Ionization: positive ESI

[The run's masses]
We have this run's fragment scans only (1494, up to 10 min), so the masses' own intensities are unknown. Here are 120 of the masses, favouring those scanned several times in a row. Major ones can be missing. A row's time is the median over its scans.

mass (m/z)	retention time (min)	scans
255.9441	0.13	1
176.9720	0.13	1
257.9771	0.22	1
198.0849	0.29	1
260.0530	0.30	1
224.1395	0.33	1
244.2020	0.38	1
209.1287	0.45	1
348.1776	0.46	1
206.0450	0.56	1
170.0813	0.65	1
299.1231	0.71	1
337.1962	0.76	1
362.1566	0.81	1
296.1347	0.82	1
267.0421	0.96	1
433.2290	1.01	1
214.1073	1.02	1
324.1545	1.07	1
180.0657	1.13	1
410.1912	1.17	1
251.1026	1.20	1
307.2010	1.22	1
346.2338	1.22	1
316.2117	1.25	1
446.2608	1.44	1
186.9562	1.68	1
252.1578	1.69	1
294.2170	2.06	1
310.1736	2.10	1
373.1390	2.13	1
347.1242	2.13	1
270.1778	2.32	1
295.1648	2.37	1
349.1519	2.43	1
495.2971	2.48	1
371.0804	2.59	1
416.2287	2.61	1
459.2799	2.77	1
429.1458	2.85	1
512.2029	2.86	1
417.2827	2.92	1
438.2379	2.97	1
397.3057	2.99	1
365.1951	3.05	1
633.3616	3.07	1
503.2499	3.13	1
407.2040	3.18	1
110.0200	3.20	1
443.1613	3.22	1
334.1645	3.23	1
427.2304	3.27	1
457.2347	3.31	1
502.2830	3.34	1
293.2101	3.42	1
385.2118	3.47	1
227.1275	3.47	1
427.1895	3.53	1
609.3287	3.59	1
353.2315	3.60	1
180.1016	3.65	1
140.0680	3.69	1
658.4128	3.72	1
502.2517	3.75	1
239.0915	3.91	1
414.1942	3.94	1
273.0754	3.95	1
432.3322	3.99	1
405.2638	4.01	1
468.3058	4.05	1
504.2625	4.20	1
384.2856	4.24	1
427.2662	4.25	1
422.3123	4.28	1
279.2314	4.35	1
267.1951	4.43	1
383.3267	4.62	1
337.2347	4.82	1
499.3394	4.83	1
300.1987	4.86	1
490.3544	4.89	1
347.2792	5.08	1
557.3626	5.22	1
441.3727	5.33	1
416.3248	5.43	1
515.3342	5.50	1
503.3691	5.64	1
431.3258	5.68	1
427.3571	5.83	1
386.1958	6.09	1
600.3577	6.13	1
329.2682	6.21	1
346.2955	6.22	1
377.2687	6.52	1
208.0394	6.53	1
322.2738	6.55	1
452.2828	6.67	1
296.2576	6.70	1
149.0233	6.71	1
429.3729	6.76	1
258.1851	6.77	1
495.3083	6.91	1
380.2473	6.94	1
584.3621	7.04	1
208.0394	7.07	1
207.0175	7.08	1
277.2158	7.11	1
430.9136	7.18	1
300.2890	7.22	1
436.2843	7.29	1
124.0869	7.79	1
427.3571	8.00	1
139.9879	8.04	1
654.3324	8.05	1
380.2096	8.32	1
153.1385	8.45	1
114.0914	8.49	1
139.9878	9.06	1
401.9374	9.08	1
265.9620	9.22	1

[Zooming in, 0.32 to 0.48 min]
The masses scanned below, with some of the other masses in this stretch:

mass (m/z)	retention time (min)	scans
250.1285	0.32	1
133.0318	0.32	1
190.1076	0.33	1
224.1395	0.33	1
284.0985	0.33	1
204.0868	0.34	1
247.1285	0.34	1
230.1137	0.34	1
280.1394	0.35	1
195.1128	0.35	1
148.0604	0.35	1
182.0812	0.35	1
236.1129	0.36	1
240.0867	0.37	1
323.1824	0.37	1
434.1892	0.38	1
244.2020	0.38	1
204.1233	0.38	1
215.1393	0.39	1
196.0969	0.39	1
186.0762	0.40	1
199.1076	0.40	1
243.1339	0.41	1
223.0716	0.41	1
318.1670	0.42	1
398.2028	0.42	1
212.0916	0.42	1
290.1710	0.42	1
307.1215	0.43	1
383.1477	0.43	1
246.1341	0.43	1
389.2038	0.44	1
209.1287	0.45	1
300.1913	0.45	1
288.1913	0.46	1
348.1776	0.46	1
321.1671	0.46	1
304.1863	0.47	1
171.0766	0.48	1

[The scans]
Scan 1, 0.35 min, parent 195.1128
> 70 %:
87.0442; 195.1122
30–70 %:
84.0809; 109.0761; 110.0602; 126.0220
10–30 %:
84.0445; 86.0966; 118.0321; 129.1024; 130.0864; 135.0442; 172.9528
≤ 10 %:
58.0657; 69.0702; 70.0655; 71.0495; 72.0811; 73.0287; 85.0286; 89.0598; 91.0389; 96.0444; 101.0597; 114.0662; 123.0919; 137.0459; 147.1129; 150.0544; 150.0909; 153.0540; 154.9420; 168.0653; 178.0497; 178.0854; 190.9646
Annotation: Fragments: 110.0602 C6H8NO+, 109.0761 C6H9N2+, 87.0442 C4H7O2+, 84.0809 C5H10N+. The ion is C10H15N2O2+. Confidence 0.98.
Chance of each structure for C10H11NO2 [M+NH4]+:
MDAI, NC1Cc2cc3c(cc2C1)OCO3 (0.10)
none of these (0.90)

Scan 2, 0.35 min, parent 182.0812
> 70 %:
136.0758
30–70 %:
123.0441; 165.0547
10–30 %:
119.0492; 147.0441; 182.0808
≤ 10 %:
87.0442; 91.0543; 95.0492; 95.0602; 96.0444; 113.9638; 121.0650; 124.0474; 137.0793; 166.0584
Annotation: Level 2: Tyrosine | C9H11NO3 | [M+H]+ | NC(Cc1ccc(O)cc1)C(=O)O

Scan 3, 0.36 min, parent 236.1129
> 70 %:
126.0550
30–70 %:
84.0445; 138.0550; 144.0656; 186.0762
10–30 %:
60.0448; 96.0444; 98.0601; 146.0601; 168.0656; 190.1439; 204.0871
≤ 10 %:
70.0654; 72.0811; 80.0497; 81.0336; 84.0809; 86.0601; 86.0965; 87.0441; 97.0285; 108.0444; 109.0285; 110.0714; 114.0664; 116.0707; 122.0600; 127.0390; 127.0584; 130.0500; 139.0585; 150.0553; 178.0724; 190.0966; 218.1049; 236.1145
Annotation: Fragments: 144.0656 C6H10NO3+, 138.0550 C7H8NO2+, 126.0550 C6H8NO2+. Likely Methyl 2-acetamido-2-deoxy-glucopyranoside, COC1OC(CO)C(O)C(O)C1NC(C)=O or a close isomer (C9H17NO6, [M+H]+). Confidence 0.83.
Chance of each structure for C9H17NO6 [M+H]+:
Methyl 2-acetamido-2-deoxy-glucopyranoside, COC1OC(CO)C(O)C(O)C1NC(C)=O (0.29)
COC1OC(CO)C(O)C(NC(C)=O)C1O (0.04)
COC1OC(C(O)CO)C(O)C1NC(C)=O (0.03)
none of these (0.64)

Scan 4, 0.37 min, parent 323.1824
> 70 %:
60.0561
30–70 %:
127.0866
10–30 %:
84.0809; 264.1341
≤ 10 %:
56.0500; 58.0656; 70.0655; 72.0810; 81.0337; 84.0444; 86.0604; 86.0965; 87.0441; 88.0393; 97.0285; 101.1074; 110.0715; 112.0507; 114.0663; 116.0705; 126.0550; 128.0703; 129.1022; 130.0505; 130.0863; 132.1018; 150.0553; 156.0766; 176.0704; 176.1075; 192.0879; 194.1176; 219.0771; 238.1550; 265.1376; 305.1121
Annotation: Fragment formulas: 264.1341 C13H18N3O3+, 127.0866 C6H11N2O+, 84.0809 C5H10N+. Ion formula probably C14H23N6O3+. Confidence 0.58.

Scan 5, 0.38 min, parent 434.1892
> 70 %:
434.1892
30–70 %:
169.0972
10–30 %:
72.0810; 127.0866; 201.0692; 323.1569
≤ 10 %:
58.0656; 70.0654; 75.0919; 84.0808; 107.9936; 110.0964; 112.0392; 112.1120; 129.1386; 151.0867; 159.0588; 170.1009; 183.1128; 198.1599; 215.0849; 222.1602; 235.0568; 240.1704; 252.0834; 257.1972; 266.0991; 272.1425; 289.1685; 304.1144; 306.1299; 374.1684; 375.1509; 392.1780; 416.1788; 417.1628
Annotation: Fragment formulas: 416.1788 C17H30N5O3S2+, 323.1569 C12H27N4O2S2+, 169.0972 C8H13N2O2+, 127.0866 C6H11N2O+, 72.0810 C4H10N+, 70.0654 C4H8N+. C17H32N5O4S2+; most likely C17H31N5O4S2 as [M+H]+. No structure assigned. Confidence 0.87.

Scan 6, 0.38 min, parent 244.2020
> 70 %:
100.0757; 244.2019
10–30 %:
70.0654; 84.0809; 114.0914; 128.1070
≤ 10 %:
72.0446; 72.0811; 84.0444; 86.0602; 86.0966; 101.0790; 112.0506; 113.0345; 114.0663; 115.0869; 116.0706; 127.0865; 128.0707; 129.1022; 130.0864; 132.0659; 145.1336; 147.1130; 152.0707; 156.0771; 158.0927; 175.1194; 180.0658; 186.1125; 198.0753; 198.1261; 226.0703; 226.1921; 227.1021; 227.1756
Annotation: Assigned product ions: 128.1070 C7H14NO+, 114.0914 C6H12NO+, 100.0757 C5H10NO+, 86.0966 C5H12N+, 84.0809 C5H10N+, 70.0654 C4H8N+. C12H26N3O2+; most likely C12H25N3O2 as [M+H]+. No structure assigned. Confidence 0.94.
Chance of each structure for C12H25N3O2 [M+H]+:
CCC(=O)NCCCCNCCCNC(C)=O (in silico) (0.06)
CC(=O)NCCCCCNCCCNC(C)=O (in silico) (0.06)
none of these (0.88)

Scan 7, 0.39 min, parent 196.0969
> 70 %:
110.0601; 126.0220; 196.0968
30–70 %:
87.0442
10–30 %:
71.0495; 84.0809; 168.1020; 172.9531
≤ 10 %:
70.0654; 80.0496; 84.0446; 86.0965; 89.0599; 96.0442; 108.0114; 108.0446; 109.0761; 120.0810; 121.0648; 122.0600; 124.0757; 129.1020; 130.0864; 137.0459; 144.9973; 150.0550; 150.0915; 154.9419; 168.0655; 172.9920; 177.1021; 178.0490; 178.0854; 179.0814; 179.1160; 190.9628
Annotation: Assigned ions: 110.0601 C6H8NO+, 87.0442 C4H7O2+. C10H14NO3+; most likely C10H13NO3 as [M+H]+. No structure assigned. Confidence 0.85.

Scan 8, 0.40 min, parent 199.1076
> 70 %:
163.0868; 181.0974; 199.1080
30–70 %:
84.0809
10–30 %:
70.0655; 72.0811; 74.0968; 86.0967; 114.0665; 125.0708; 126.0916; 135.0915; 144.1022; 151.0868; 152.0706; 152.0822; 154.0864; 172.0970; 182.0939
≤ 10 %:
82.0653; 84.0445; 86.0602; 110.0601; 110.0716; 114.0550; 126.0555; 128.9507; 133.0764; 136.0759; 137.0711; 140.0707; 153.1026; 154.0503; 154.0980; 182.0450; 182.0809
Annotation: Appears at about the same time as scan 2, and together they fit one molecule, C9H11NO3, as [M+H]+ there and [M+NH4]+ here. That would make the ion C9H15N2O3+.

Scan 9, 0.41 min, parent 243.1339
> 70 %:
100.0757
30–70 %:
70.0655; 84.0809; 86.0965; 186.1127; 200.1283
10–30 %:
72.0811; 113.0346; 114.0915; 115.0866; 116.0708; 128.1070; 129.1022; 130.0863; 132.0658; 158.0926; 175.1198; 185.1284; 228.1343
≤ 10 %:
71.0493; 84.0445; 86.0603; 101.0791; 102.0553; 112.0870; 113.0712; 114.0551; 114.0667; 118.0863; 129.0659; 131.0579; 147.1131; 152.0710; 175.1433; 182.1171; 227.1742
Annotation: Assigned product ions: 200.1283 C10H18NO3+, 100.0757 C5H10NO+, 70.0655 C4H8N+. C11H19N2O4+; most likely C11H18N2O4 as [M+H]+. No structure assigned. Confidence 0.93. Likely class: Carboxylic acids and derivatives.

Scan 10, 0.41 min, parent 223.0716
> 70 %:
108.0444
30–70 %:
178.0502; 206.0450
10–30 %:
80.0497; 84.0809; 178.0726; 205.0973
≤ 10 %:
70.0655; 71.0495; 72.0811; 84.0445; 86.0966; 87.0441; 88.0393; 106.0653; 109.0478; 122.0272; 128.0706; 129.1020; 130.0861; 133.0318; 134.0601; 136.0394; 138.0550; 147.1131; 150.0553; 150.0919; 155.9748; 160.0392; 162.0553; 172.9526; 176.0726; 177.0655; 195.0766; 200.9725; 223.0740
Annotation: Peaks explained: 206.0450 C10H8NO4+, 178.0502 C9H8NO3+, 108.0444 C6H6NO+, 80.0497 C5H6N+. C10H11N2O4+; most likely C10H10N2O4 as [M+H]+. No structure assigned. Confidence 0.70.

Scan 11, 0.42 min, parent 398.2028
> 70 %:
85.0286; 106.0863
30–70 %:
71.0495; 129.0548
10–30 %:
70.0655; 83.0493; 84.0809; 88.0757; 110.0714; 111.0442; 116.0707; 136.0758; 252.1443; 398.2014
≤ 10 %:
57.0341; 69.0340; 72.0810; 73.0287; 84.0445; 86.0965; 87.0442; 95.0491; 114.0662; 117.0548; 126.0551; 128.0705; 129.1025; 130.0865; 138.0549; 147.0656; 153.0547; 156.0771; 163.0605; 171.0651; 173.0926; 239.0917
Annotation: Assigned product ions: 129.0548 C6H9O3+, 106.0863 C4H12NO2+, 85.0286 C4H5O2+, 71.0495 C4H7O+. Ion formula probably C16H32NO10+. Confidence 0.55.
Chance of each structure for C16H31NO10 [M+H]+:
CC1OC(OCCNCCOC2OC(C)C(O)C(O)C2O)C(O)C(O)C1O (0.14)
none of these (0.86)

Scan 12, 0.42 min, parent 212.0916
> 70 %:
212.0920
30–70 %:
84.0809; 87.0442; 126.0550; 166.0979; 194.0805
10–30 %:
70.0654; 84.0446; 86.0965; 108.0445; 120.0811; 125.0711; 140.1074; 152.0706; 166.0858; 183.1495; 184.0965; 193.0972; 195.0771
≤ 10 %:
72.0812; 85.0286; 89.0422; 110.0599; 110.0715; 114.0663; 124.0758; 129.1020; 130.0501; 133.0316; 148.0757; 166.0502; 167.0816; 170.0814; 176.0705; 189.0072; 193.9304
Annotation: Peaks explained: 194.0805 C10H12NO3+, 152.0706 C8H10NO2+, 126.0550 C6H8NO2+, 87.0442 C4H7O2+, 84.0809 C5H10N+, 70.0654 C4H8N+. C10H14NO4+; most likely C10H13NO4 as [M+H]+. No structure assigned. Confidence 0.74.

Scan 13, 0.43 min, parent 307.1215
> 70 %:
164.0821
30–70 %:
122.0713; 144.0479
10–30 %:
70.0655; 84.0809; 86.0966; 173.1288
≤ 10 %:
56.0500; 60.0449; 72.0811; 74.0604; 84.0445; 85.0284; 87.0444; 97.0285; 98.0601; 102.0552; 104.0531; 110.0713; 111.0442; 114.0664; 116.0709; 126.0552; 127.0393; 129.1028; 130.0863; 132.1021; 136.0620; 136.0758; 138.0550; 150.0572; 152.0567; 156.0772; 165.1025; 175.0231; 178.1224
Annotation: Assigned ions: 164.0821 C8H10N3O+, 144.0479 C6H10NOS+, 122.0713 C6H8N3+, 84.0809 C5H10N+. C14H19N4O2S+; most likely C14H19N4O2S as [M]+. No structure assigned. Confidence 0.85.
Chance of each structure for C14H19N4O2S [M]+:
CC(=O)Nc1nc(C)ncc1C[n+]1csc(CCO)c1C (in silico) (0.16)
CC(=O)OCCc1sc[n+](Cc2cnc(C)nc2N)c1C (0.08)
CC(=O)Nc1ccc(C[n+]2csc(CCO)c2C)c(N)n1 (0.05)
none of these (0.71)

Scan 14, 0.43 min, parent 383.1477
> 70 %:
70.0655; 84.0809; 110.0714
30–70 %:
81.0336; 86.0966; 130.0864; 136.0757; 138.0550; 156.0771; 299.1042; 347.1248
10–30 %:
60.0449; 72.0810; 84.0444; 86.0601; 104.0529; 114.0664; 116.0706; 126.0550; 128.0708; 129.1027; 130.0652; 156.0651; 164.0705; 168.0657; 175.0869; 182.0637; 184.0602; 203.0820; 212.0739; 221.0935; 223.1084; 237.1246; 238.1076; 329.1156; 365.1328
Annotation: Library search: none. Formula: undetermined. Losses from the precursor: 3 H2O to 329.1156. By mass alone: 136.0757 C8H10NO+, 130.0864 C6H12NO2+, 110.0714 C5H8N3+, 84.0809 C5H10N+, 70.0655 C4H8N+. Commonly read as 136.0757 (tyrosine immonium), 110.0714 (histidine immonium), 84.0809 (lysine or pipecolate immonium), though other structures fit.

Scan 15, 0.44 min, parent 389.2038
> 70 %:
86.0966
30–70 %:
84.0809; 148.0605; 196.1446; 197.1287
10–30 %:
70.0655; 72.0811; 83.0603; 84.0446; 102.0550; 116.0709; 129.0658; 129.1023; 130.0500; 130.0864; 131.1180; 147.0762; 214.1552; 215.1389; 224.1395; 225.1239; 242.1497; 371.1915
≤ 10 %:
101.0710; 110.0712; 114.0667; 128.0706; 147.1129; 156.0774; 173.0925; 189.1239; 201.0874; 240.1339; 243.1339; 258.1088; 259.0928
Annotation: [M+H]+ of C16H28N4O7; a weak lead is Gln-Leu-Glu, CC(C)CC(NC(=O)C(N)CCC(N)=O)C(=O)NC(CCC(=O)O)C(=O)O or something close to it. Confidence 0.52.
Chance of each structure for C16H28N4O7 [M+H]+:
Gln-Leu-Glu, CC(C)CC(NC(=O)C(N)CCC(N)=O)C(=O)NC(CCC(=O)O)C(=O)O (0.41)
Gln-Ile-Glu, CCC(C)C(NC(=O)C(N)CCC(N)=O)C(=O)NC(CCC(=O)O)C(=O)O (0.04)
none of these (0.55)

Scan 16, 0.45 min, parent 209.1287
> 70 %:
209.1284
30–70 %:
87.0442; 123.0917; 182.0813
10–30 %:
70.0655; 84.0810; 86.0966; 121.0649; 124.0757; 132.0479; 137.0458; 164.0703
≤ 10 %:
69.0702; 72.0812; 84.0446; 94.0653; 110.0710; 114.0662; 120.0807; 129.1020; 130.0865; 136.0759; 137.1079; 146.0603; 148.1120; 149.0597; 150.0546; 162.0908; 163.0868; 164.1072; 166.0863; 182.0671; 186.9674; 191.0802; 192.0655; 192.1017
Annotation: Fragments: 164.0703 C9H10NO2+, 124.0757 C7H10NO+, 123.0917 C7H11N2+, 121.0649 C8H9O+, 87.0442 C4H7O2+, 84.0810 C5H10N+. Ion formula probably C11H17N2O2+. Confidence 0.50.

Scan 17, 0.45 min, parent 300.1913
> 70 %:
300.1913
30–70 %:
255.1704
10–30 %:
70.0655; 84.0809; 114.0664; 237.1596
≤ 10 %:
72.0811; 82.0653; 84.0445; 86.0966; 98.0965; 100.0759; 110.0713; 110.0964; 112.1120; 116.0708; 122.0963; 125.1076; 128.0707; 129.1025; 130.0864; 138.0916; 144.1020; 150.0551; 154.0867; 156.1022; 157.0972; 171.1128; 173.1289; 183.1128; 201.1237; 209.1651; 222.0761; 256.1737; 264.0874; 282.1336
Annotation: Ion formula probably C14H26N3O4+. Another ion of the same compound would help confirm this. Confidence 0.81.

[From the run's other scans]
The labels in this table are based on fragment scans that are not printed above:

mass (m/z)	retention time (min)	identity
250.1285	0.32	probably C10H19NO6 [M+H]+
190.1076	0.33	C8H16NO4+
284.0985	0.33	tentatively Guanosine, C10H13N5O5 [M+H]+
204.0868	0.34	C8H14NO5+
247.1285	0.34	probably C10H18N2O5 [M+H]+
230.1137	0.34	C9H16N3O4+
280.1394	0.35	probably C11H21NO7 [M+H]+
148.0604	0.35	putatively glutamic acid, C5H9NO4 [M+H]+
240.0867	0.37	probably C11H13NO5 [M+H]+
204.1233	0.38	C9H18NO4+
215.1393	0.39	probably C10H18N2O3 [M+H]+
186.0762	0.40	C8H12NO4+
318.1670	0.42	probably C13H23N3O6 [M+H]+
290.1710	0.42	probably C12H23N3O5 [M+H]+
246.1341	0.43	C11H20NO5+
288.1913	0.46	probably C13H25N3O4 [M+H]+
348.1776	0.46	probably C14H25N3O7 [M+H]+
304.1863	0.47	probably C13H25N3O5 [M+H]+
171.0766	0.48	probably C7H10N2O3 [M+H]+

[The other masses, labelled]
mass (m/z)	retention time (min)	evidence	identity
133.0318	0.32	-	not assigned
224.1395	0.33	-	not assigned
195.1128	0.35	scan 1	C10H15N2O2+
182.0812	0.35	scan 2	putatively Tyrosine, C9H11NO3 [M+H]+
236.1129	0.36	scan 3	likely Methyl 2-acetamido-2-deoxy-glucopyranoside or an isomer, C9H17NO6 [M+H]+
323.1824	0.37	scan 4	tentatively C14H23N6O3+
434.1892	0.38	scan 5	probably C17H31N5O4S2 [M+H]+
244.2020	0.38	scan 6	probably C12H25N3O2 [M+H]+
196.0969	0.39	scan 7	probably C10H13NO3 [M+H]+
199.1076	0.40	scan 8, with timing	probably [M+NH4]+ of the molecule that gives 182.0812 (putatively Tyrosine)
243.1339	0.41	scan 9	probably C11H18N2O4 [M+H]+
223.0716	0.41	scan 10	probably C10H10N2O4 [M+H]+
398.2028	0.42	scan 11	tentatively C16H32NO10+
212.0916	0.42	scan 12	probably C10H13NO4 [M+H]+
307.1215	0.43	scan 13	probably C14H19N4O2S [M]+
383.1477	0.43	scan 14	not assigned
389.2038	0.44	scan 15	tentatively Gln-Leu-Glu or an isomer, C16H28N4O7 [M+H]+
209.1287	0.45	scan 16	tentatively C11H17N2O2+
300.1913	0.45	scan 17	tentatively C14H26N3O4+
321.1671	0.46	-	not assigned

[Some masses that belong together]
- At 0.35 min, 2 masses probably come from one molecule, putatively Tyrosine (C9H11NO3): 182.0812 [M+H]+ and 199.1076 [M+NH4]+.